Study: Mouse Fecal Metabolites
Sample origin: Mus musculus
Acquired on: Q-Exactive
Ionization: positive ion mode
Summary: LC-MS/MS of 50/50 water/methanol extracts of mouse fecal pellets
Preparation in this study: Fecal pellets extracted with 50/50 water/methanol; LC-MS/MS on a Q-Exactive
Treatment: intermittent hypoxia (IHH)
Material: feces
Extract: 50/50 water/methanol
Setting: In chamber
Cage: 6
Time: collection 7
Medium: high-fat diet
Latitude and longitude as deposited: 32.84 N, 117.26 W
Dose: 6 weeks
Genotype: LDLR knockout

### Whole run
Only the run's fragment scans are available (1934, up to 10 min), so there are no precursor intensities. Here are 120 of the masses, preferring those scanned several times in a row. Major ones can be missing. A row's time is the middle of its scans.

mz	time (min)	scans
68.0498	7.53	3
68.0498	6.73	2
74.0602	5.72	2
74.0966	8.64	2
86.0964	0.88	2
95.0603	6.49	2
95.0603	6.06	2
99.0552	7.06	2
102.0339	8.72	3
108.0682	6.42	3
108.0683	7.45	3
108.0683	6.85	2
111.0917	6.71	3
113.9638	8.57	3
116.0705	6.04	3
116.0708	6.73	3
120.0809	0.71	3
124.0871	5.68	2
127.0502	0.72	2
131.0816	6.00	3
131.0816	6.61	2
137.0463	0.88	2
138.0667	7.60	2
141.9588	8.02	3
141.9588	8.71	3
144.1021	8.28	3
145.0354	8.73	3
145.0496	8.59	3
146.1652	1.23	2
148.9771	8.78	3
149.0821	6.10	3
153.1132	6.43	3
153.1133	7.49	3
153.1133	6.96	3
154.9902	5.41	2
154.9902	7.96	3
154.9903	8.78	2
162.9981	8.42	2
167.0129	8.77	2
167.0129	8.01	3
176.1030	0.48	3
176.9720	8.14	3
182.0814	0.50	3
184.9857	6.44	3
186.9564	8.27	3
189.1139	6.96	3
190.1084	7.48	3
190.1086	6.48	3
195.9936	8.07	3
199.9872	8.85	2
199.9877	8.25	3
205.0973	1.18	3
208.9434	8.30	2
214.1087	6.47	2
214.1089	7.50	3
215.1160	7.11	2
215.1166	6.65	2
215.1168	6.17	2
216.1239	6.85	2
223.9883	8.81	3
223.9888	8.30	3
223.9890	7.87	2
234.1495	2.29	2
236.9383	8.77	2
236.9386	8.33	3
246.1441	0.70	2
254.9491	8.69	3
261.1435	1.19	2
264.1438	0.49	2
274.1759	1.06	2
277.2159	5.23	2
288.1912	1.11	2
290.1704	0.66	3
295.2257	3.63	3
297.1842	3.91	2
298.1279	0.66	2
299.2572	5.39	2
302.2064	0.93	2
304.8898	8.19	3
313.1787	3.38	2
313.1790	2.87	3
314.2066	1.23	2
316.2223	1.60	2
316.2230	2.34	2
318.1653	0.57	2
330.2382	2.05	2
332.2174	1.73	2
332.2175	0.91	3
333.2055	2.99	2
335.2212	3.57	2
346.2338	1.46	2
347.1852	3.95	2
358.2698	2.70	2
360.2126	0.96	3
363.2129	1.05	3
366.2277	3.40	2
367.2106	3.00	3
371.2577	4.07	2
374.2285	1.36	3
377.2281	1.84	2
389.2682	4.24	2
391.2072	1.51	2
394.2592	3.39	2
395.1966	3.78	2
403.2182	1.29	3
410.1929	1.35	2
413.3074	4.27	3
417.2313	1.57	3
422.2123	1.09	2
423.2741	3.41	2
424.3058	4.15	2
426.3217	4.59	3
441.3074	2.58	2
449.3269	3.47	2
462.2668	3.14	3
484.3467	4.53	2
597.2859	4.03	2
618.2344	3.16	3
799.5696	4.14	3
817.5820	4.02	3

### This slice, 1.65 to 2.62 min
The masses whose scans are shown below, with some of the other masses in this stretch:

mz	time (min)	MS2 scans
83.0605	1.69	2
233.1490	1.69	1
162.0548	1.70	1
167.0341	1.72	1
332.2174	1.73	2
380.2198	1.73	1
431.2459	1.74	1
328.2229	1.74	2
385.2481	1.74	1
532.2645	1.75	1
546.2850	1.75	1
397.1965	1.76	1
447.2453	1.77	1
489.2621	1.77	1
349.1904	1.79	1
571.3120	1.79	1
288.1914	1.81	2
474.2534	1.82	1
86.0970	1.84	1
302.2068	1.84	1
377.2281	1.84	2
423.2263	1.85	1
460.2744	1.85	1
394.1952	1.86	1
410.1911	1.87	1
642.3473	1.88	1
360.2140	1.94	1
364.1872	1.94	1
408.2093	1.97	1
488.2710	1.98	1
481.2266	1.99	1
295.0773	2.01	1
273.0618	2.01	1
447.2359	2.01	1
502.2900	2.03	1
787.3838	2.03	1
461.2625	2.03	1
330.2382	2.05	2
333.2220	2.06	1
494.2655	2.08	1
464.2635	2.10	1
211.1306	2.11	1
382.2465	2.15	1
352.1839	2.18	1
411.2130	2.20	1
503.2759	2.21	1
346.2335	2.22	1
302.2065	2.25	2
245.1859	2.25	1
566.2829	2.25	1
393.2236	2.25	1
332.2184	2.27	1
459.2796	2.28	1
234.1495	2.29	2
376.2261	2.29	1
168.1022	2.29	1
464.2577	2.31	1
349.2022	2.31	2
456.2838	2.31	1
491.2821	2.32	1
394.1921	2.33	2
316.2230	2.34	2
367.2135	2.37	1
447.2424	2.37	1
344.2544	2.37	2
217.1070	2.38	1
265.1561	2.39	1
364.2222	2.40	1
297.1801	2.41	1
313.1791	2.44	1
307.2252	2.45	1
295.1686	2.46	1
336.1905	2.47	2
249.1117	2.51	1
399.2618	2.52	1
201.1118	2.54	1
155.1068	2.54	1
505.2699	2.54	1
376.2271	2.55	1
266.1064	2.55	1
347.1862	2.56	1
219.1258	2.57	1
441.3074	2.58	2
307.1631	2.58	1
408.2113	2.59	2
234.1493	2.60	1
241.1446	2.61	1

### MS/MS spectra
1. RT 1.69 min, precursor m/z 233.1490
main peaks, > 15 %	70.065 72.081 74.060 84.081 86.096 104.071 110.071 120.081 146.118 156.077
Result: Likely formula C10H20N2O4 ([M+H]+, ion C10H21N2O4+). A better scan would help confirm this. (p = 0.72).
Fragment ions:
70.065 C4H8N+
72.081 C4H10N+
74.060 C3H8NO+
84.081 C5H10N+
86.096 C5H12N+
104.071 C4H10NO2+
120.081 C8H10N+
146.118 C7H16NO2+

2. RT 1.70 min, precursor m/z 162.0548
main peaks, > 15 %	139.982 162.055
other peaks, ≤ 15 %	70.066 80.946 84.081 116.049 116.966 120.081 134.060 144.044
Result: Ion formula probably C9H8NO2+. A better scan would help confirm this.

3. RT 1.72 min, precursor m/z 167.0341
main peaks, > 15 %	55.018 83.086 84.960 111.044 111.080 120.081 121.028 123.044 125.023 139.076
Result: Mass differences fit C2H2O to 125.023, CO2 to 123.044, CH2O2 to 121.028. Small ions: 55.018 C3H3O+. Formula: undetermined. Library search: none.

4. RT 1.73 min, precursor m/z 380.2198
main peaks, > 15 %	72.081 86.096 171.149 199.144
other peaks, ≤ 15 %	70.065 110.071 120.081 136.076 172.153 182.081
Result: Tentatively Val-Val-Tyr, CC(C)C(N)C(=O)NC(C(=O)NC(Cc1ccc(O)cc1)C(=O)O)C(C)C or a related isomer (C19H29N3O5, [M+H]+). (p = 0.70).
Fragment ions:
70.065 C4H8N+
72.081 C4H10N+
86.096 C5H12N+
110.071 C5H8N3+
120.081 C8H10N+
136.076 C8H10NO+
171.149 C9H19N2O+
182.081 C9H12NO3+
199.144 C10H19N2O2+

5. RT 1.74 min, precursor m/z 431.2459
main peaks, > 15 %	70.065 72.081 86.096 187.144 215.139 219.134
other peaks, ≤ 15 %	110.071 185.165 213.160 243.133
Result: Ion formula probably C19H35N4O7+. A better scan would help confirm this. (p = 0.67).
Fragment ions:
70.065 C4H8N+
72.081 C4H10N+
86.096 C5H12N+
110.071 C5H8N3+
185.165 C10H21N2O+
187.144 C9H19N2O2+
213.160 C11H21N2O2+
215.139 C10H19N2O3+
219.134 C9H19N2O4+
243.133 C11H19N2O4+

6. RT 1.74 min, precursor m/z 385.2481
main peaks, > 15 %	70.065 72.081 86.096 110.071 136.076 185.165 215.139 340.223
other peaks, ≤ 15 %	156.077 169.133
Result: Small ions: 86.096 C5H12N+, 72.081 C4H10N+, 70.065 C4H8N+. Possible markers: 86.096 (leucine or isoleucine immonium), 70.065 (proline immonium). Formula: undetermined. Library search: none.

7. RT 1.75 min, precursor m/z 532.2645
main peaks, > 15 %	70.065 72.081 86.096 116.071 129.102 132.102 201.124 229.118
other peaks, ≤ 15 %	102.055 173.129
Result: Small ions: 116.071 C5H10NO2+, 102.055 C4H8NO2+, 86.096 C5H12N+, 72.081 C4H10N+, 70.065 C4H8N+. Possible markers: 86.096 (leucine or isoleucine immonium), 70.065 (proline immonium). Formula: undetermined. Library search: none.

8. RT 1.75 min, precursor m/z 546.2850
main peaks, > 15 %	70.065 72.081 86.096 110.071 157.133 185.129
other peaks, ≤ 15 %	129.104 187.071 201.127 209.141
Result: Small ions: 86.096 C5H12N+, 72.081 C4H10N+, 70.065 C4H8N+. Possible markers: 86.096 (leucine or isoleucine immonium), 70.065 (proline immonium). Formula: undetermined. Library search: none.

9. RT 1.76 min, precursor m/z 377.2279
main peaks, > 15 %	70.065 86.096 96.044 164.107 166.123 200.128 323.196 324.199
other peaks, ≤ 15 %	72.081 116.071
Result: Likely formula C17H32N2O7 ([M+H]+, ion C17H33N2O7+). (p = 0.90). Class: Carboxylic acids and derivatives.
Fragment ions:
70.065 C4H8N+
72.081 C4H10N+
86.096 C5H12N+
96.044 C5H6NO+
116.071 C5H10NO2+
164.107 C10H14NO+
166.123 C10H16NO+
200.128 C10H18NO3+
323.196 C17H27N2O4+

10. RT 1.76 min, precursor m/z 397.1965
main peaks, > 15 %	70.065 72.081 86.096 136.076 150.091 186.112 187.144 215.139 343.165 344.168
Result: Likely formula C19H28N2O7 ([M+H]+, ion C19H29N2O7+). (p = 0.90).
Fragment ions:
70.065 C4H8N+
72.081 C4H10N+
86.096 C5H12N+
136.076 C8H10NO+
150.091 C9H12NO+
186.112 C9H16NO3+
187.144 C9H19N2O2+
215.139 C10H19N2O3+
343.165 C19H23N2O4+

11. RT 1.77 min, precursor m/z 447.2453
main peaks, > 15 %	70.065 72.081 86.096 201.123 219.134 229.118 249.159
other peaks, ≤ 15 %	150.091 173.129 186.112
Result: Ion formula probably C19H35N4O8+. (p = 0.63).
Fragment ions:
70.065 C4H8N+
72.081 C4H10N+
86.096 C5H12N+
150.091 C9H12NO+
173.129 C8H17N2O2+
186.112 C9H16NO3+
201.123 C9H17N2O3+
219.134 C9H19N2O4+
229.118 C10H17N2O4+
249.159 C14H21N2O2+

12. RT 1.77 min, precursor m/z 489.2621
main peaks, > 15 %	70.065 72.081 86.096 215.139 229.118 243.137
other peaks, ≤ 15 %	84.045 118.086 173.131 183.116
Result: Small ions: 118.086 C5H12NO2+, 86.096 C5H12N+, 84.045 C4H6NO+, 72.081 C4H10N+, 70.065 C4H8N+. Possible markers: 86.096 (leucine or isoleucine immonium), 70.065 (proline immonium). Formula candidates: C23H41N2O7S+, score 0.08. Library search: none.

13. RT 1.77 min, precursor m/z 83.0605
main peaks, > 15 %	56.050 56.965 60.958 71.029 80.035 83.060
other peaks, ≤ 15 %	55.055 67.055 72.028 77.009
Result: Mass differences fit HCN to 56.050. Small ions: 56.050 C3H6N+, 55.055 C4H7+. Formula: undetermined. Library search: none.

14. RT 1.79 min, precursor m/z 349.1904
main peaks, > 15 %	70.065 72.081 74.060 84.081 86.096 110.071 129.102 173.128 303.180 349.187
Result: Small ions: 86.096 C5H12N+, 84.081 C5H10N+, 74.060 C3H8NO+, 72.081 C4H10N+, 70.065 C4H8N+. Possible markers: 86.096 (leucine or isoleucine immonium), 84.081 (lysine or pipecolate immonium), 70.065 (proline immonium). Formula: undetermined. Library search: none.

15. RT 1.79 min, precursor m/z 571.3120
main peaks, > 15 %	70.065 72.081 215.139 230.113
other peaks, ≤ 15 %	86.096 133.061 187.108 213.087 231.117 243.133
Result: Small ions: 86.096 C5H12N+, 72.081 C4H10N+, 70.065 C4H8N+. Possible markers: 70.065 (proline immonium). Formula: undetermined. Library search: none.

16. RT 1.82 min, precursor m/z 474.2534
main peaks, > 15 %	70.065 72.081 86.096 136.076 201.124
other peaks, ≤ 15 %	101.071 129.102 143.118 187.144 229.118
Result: Likely formula C20H35N5O8 ([M+H]+, ion C20H36N5O8+). A better scan would help confirm this. (p = 0.88).
Fragment ions:
70.065 C4H8N+
72.081 C4H10N+
86.096 C5H12N+
101.071 C4H9N2O+
129.102 C6H13N2O+
136.076 C8H10NO+
143.118 C7H15N2O+
187.144 C9H19N2O2+
201.124 C9H17N2O3+
229.118 C10H17N2O4+

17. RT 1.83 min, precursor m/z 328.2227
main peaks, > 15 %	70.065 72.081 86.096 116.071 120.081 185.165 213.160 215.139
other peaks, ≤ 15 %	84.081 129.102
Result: Likely formula C16H29N3O4 ([M+H]+, ion C16H30N3O4+). (p = 0.94). Class: Carboxylic acids and derivatives.
Fragment ions:
70.065 C4H8N+
72.081 C4H10N+
84.081 C5H10N+
86.096 C5H12N+
116.071 C5H10NO2+
120.081 C8H10N+
129.102 C6H13N2O+
185.165 C10H21N2O+
213.160 C11H21N2O2+
215.139 C10H19N2O3+
Ranked candidates for C16H29N3O4 [M+H]+:
10% Ile-Val-Pro, CCC(C)C(N)C(=O)NC(C(=O)N1CCCC1C(=O)O)C(C)C
8% Val-Ile-Pro, CCC(C)C(NC(=O)C(N)C(C)C)C(=O)N1CCCC1C(=O)O
6% Leu-Val-Pro, CC(C)CC(N)C(=O)NC(C(=O)N1CCCC1C(=O)O)C(C)C
4% Val-Leu-Pro, CC(C)CC(NC(=O)C(N)C(C)C)C(=O)N1CCCC1C(=O)O
72% other

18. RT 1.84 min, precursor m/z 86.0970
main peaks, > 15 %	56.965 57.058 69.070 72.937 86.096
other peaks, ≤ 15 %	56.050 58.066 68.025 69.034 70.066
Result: Likely formula C5H11N ([M+H]+, ion C5H12N+). (p = 0.75).
Fragment ions:
56.050 C3H6N+
58.066 C3H8N+
69.070 C5H9+
70.066 C4H8N+
86.096 C5H12N+ precursor
Ranked candidates for C5H11N [M+H]+:
8% Piperidine, C1CCNCC1
7% pentan-2-imine, CCCC(C)=N
85% other

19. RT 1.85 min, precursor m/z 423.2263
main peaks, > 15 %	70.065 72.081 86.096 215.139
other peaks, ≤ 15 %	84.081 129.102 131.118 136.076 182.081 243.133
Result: Tentatively Ile-Gln-Tyr, CCC(C)C(N)C(=O)NC(CCC(N)=O)C(=O)NC(Cc1ccc(O)cc1)C(=O)O or a related isomer (C20H30N4O6, [M+H]+). A better scan would help confirm this. (p = 0.50).
Fragment ions:
70.065 C4H8N+
72.081 C4H10N+
84.081 C5H10N+
86.096 C5H12N+
129.102 C6H13N2O+
131.118 C6H15N2O+
136.076 C8H10NO+
182.081 C9H12NO3+
215.139 C10H19N2O3+
243.133 C11H19N2O4+
Ranked candidates for C20H30N4O6 [M+H]+:
18% Ile-Gln-Tyr, CCC(C)C(N)C(=O)NC(CCC(N)=O)C(=O)NC(Cc1ccc(O)cc1)C(=O)O
3% Leu-Gln-Tyr, CC(C)CC(N)C(=O)NC(CCC(N)=O)C(=O)NC(Cc1ccc(O)cc1)C(=O)O
79% other

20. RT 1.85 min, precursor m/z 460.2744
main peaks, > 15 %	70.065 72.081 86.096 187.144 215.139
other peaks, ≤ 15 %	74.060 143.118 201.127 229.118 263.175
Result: Likely formula C20H37N5O7 ([M+H]+, ion C20H38N5O7+). A better scan would help confirm this. (p = 0.92).
Fragment ions:
70.065 C4H8N+
72.081 C4H10N+
74.060 C3H8NO+
86.096 C5H12N+
143.118 C7H15N2O+
187.144 C9H19N2O2+
201.127 C14H17O+
215.139 C10H19N2O3+
229.118 C10H17N2O4+
263.175 C15H23N2O2+

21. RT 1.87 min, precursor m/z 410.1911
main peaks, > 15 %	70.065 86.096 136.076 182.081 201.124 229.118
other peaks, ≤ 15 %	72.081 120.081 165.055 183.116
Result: Tentatively Ile-Asp-Tyr, CCC(C)C(N)C(=O)NC(CC(=O)O)C(=O)NC(Cc1ccc(O)cc1)C(=O)O or a related isomer (C19H27N3O7, [M+H]+). (p = 0.52). Class: Polypeptides.
Fragment ions:
70.065 C4H8N+
72.081 C4H10N+
86.096 C5H12N+
120.081 C8H10N+
136.076 C8H10NO+
165.055 C9H9O3+
182.081 C9H12NO3+
183.116 C14H15+
201.124 C9H17N2O3+
229.118 C10H17N2O4+
Ranked candidates for C19H27N3O7 [M+H]+:
37% Ile-Asp-Tyr, CCC(C)C(N)C(=O)NC(CC(=O)O)C(=O)NC(Cc1ccc(O)cc1)C(=O)O
8% Leu-Asp-Tyr, CC(C)CC(N)C(=O)NC(CC(=O)O)C(=O)NC(Cc1ccc(O)cc1)C(=O)O
55% other

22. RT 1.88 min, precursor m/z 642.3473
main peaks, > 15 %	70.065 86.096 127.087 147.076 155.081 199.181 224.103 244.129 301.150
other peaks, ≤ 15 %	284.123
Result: Likely formula C28H47N7O10 ([M+H]+, ion C28H48N7O10+). (p = 1.00). Class: Polypeptides.
Fragment ions:
70.065 C4H8N+
86.096 C5H12N+
127.087 C6H11N2O+
147.076 C5H11N2O3+
155.081 C7H11N2O2+
199.181 C11H23N2O+
224.103 C10H14N3O3+

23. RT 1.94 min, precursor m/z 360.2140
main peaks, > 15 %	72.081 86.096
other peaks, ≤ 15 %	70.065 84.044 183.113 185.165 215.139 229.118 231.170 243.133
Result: Likely formula C16H29N3O6 ([M+H]+, ion C16H30N3O6+). (p = 0.99).
Fragment ions:
70.065 C4H8N+
72.081 C4H10N+
84.044 C4H6NO+
86.096 C5H12N+
183.113 C9H15N2O2+
185.165 C10H21N2O+
215.139 C10H19N2O3+
229.118 C10H17N2O4+
231.170 C11H23N2O3+
243.133 C11H19N2O4+
Ranked candidates for C16H29N3O6 [M+H]+:
7% Val-Glu-Ile, CCC(C)C(NC(=O)C(CCC(=O)O)NC(=O)C(N)C(C)C)C(=O)O
3% Glu-Val-Ile, CCC(C)C(NC(=O)C(NC(=O)C(N)CCC(=O)O)C(C)C)C(=O)O
90% other

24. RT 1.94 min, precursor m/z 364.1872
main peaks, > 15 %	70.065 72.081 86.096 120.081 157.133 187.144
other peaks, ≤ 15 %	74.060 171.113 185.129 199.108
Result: Ion formula probably C15H30N3O5S+. (p = 0.60).
Fragment ions:
70.065 C4H8N+
72.081 C4H10N+
74.060 C3H8NO+
86.096 C5H12N+
120.081 C8H10N+
157.133 C8H17N2O+
171.113 C8H15N2O2+
185.129 C9H17N2O2+
187.144 C9H19N2O2+
199.108 C9H15N2O3+
Ranked candidates for C15H29N3O5S [M+H]+:
25% Ile-Thr-Met, CCC(C)C(N)C(=O)NC(C(=O)NC(CCSC)C(=O)O)C(C)O
5% Leu-Thr-Met, CSCCC(NC(=O)C(NC(=O)C(N)CC(C)C)C(C)O)C(=O)O
70% other

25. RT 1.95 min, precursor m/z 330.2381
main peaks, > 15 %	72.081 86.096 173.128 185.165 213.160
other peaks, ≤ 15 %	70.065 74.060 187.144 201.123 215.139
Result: Likely formula C16H31N3O4 ([M+H]+, ion C16H32N3O4+). (p = 0.97).
Fragment ions:
70.065 C4H8N+
72.081 C4H10N+
74.060 C3H8NO+
86.096 C5H12N+
173.128 C8H17N2O2+
185.165 C10H21N2O+
187.144 C9H19N2O2+
201.123 C9H17N2O3+
213.160 C11H21N2O2+
215.139 C10H19N2O3+
Ranked candidates for C16H31N3O4 [M+H]+:
11% Leu-Val-Val, CC(C)CC(N)C(=O)NC(C(=O)NC(C(=O)O)C(C)C)C(C)C
5% Ile-Val-Val, CCC(C)C(N)C(=O)NC(C(=O)NC(C(=O)O)C(C)C)C(C)C
5% Val-Ile-Val, CCC(C)C(NC(=O)C(N)C(C)C)C(=O)NC(C(=O)O)C(C)C
3% Val-Leu-Val, CC(C)CC(NC(=O)C(N)C(C)C)C(=O)NC(C(=O)O)C(C)C
76% other

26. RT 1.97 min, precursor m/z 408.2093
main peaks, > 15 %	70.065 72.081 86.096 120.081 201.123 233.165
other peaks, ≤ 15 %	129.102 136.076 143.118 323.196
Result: Likely formula C20H29N3O6 ([M+H]+, ion C20H30N3O6+). (p = 0.99). Class: Polypeptides.
Fragment ions:
70.065 C4H8N+
72.081 C4H10N+
86.096 C5H12N+
120.081 C8H10N+
129.102 C6H13N2O+
136.076 C8H10NO+
143.118 C7H15N2O+
201.123 C9H17N2O3+
233.165 C14H21N2O+
323.196 C17H27N2O4+
Ranked candidates for C20H29N3O6 [M+H]+:
17% Ile-Phe-Glu, CCC(C)C(N)C(=O)NC(Cc1ccccc1)C(=O)NC(CCC(=O)O)C(=O)O
12% Leu-Phe-Glu, CC(C)CC(N)C(=O)NC(Cc1ccccc1)C(=O)NC(CCC(=O)O)C(=O)O
71% other

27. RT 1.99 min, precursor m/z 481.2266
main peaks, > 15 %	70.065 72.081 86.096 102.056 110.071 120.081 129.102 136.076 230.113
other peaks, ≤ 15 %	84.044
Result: Small ions: 120.081 C8H10N+, 102.056 C4H8NO2+, 86.096 C5H12N+, 84.044 C4H6NO+, 72.081 C4H10N+, 70.065 C4H8N+. Possible markers: 120.081 (phenylalanine immonium), 86.096 (leucine or isoleucine immonium), 70.065 (proline immonium). Formula: undetermined. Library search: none.

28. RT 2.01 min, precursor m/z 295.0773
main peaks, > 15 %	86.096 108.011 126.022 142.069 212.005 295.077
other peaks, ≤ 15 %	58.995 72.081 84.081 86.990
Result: Likely formula C10H18N2O4S2 ([M+H]+, ion C10H19N2O4S2+). (p = 0.81).
Fragment ions:
58.995 C2H3S+
72.081 C4H10N+
84.081 C5H10N+
86.096 C5H12N+
86.990 C3H3OS+
108.011 C2H6NO2S+
126.022 C2H8NO3S+
142.069 C7H12NS+
212.005 C5H10NO4S2+
295.077 C10H19N2O4S2+ precursor
Ranked candidates for C10H18N2O4S2 [M+H]+:
48% CCC(C)C1=NC(C(=O)NCCS(=O)(=O)O)CS1
52% other

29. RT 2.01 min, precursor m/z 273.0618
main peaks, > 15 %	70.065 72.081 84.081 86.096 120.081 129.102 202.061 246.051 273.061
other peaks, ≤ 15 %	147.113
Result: Reads as metal adduct ion. (p = 0.66)

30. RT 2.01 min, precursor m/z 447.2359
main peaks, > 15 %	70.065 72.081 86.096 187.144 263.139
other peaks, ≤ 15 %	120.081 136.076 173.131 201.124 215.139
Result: Small ions: 120.081 C8H10N+, 86.096 C5H12N+, 72.081 C4H10N+, 70.065 C4H8N+. Possible markers: 86.096 (leucine or isoleucine immonium), 70.065 (proline immonium). Formula: undetermined. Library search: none.

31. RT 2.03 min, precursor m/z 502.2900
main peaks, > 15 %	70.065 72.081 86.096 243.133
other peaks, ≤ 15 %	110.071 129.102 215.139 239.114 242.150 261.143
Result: Ion formula probably C22H40N5O8+. (p = 0.68).
Fragment ions:
70.065 C4H8N+
72.081 C4H10N+
86.096 C5H12N+
110.071 C5H8N3+
129.102 C6H13N2O+
215.139 C10H19N2O3+
242.150 C11H20N3O3+
243.133 C11H19N2O4+

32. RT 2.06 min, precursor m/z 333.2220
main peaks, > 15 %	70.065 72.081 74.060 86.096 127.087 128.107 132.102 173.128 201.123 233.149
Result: Likely formula C15H29N3O5 ([M+H]+, ion C15H30N3O5+). The selected precursor is its M+1 isotope peak. (p = 0.83)

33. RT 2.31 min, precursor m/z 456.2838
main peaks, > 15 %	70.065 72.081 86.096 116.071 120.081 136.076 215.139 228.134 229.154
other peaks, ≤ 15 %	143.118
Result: Likely formula C21H37N5O6 ([M+H]+, ion C21H38N5O6+). (p = 0.98).
Fragment ions:
70.065 C4H8N+
72.081 C4H10N+
86.096 C5H12N+
116.071 C5H10NO2+
120.081 C8H10N+
136.076 C8H10NO+
143.118 C7H15N2O+
215.139 C10H19N2O3+
228.134 C10H18N3O3+
229.154 C11H21N2O3+

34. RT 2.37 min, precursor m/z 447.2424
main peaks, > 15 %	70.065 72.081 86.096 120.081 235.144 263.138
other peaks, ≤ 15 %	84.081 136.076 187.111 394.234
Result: Small ions: 120.081 C8H10N+, 86.096 C5H12N+, 84.081 C5H10N+, 72.081 C4H10N+, 70.065 C4H8N+. Possible markers: 120.081 (phenylalanine immonium), 86.096 (leucine or isoleucine immonium), 70.065 (proline immonium). Formula: undetermined. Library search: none.

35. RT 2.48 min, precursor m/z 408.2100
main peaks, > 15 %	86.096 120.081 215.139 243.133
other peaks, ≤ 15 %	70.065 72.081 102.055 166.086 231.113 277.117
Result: Ion formula C18H31N3NaO6+; adduct and structure open. Another ion of the same compound would help confirm this. (p = 0.93).
Fragment ions:
70.065 C4H8N+
72.081 C4H10N+
86.096 C5H12N+
102.055 C4H8NO2+
120.081 C8H10N+
166.086 C9H12NO2+
215.139 C10H19N2O3+
277.117 C12H18N2NaO4+

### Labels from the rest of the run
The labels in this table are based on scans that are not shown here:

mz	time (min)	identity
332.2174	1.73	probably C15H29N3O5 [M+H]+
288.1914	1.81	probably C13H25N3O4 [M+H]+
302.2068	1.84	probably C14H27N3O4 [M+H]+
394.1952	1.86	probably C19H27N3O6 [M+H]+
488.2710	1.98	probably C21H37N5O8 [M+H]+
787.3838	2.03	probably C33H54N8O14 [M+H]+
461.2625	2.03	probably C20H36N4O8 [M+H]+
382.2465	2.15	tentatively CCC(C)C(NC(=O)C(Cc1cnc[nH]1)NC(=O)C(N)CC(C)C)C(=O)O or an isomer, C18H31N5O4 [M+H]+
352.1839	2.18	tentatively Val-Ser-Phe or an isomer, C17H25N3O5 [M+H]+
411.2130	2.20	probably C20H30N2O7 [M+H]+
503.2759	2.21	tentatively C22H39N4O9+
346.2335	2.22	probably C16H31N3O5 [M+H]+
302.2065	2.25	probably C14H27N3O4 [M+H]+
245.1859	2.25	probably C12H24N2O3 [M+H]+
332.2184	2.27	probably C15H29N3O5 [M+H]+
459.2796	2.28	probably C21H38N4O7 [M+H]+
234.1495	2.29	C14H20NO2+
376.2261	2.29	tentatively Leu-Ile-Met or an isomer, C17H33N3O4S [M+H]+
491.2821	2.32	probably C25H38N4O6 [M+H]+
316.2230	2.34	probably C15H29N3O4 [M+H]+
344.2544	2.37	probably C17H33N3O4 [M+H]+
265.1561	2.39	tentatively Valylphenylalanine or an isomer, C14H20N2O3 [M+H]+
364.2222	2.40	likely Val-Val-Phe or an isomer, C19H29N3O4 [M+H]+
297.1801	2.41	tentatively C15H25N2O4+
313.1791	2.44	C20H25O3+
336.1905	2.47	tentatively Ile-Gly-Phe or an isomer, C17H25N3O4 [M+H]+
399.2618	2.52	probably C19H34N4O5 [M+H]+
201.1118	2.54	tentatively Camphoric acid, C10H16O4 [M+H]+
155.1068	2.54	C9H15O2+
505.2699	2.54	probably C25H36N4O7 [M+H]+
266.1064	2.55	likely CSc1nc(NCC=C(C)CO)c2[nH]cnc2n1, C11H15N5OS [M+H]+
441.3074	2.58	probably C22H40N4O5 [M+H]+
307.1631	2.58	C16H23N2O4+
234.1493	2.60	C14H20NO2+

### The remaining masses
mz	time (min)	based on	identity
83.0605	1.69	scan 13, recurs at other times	unassigned (perhaps background, or a peak's tail)
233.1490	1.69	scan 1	probably C10H20N2O4 [M+H]+
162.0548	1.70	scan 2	tentatively C9H8NO2+
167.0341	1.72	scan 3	unassigned
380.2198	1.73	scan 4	tentatively Val-Val-Tyr or an isomer, C19H29N3O5 [M+H]+
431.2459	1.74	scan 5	tentatively C19H35N4O7+
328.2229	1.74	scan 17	probably C16H29N3O4 [M+H]+
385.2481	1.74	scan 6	unassigned
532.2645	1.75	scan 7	unassigned
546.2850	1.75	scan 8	unassigned
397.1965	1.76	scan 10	probably C19H28N2O7 [M+H]+
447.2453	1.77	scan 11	tentatively C19H35N4O8+
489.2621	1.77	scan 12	unassigned
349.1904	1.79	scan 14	unassigned
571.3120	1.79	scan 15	unassigned
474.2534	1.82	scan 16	probably C20H35N5O8 [M+H]+
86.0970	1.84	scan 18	probably C5H11N [M+H]+
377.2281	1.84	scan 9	probably C17H32N2O7 [M+H]+
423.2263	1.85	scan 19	tentatively Ile-Gln-Tyr or an isomer, C20H30N4O6 [M+H]+
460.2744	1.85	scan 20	probably C20H37N5O7 [M+H]+
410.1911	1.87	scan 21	tentatively Ile-Asp-Tyr or an isomer, C19H27N3O7 [M+H]+
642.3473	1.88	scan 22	probably C28H47N7O10 [M+H]+
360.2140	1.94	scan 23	probably C16H29N3O6 [M+H]+
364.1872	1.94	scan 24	tentatively C15H30N3O5S+
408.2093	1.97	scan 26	probably C20H29N3O6 [M+H]+
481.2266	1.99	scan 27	unassigned
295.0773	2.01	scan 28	probably C10H18N2O4S2 [M+H]+
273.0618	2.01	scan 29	probably a metal adduct ion
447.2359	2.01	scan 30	unassigned
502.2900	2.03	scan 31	tentatively C22H40N5O8+
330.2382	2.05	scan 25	probably C16H31N3O4 [M+H]+
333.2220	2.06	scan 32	perhaps an isotope peak of C15H30N3O5+
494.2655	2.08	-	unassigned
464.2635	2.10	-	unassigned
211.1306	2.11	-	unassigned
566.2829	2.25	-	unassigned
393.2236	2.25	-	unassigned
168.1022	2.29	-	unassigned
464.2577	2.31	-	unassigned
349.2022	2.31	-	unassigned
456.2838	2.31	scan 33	probably C21H37N5O6 [M+H]+
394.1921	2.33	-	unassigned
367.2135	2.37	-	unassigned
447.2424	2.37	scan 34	unassigned
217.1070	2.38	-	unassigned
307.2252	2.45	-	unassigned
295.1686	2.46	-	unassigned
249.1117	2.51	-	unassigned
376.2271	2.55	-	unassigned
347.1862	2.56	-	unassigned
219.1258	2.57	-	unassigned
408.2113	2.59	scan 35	probably C18H31N3NaO6+
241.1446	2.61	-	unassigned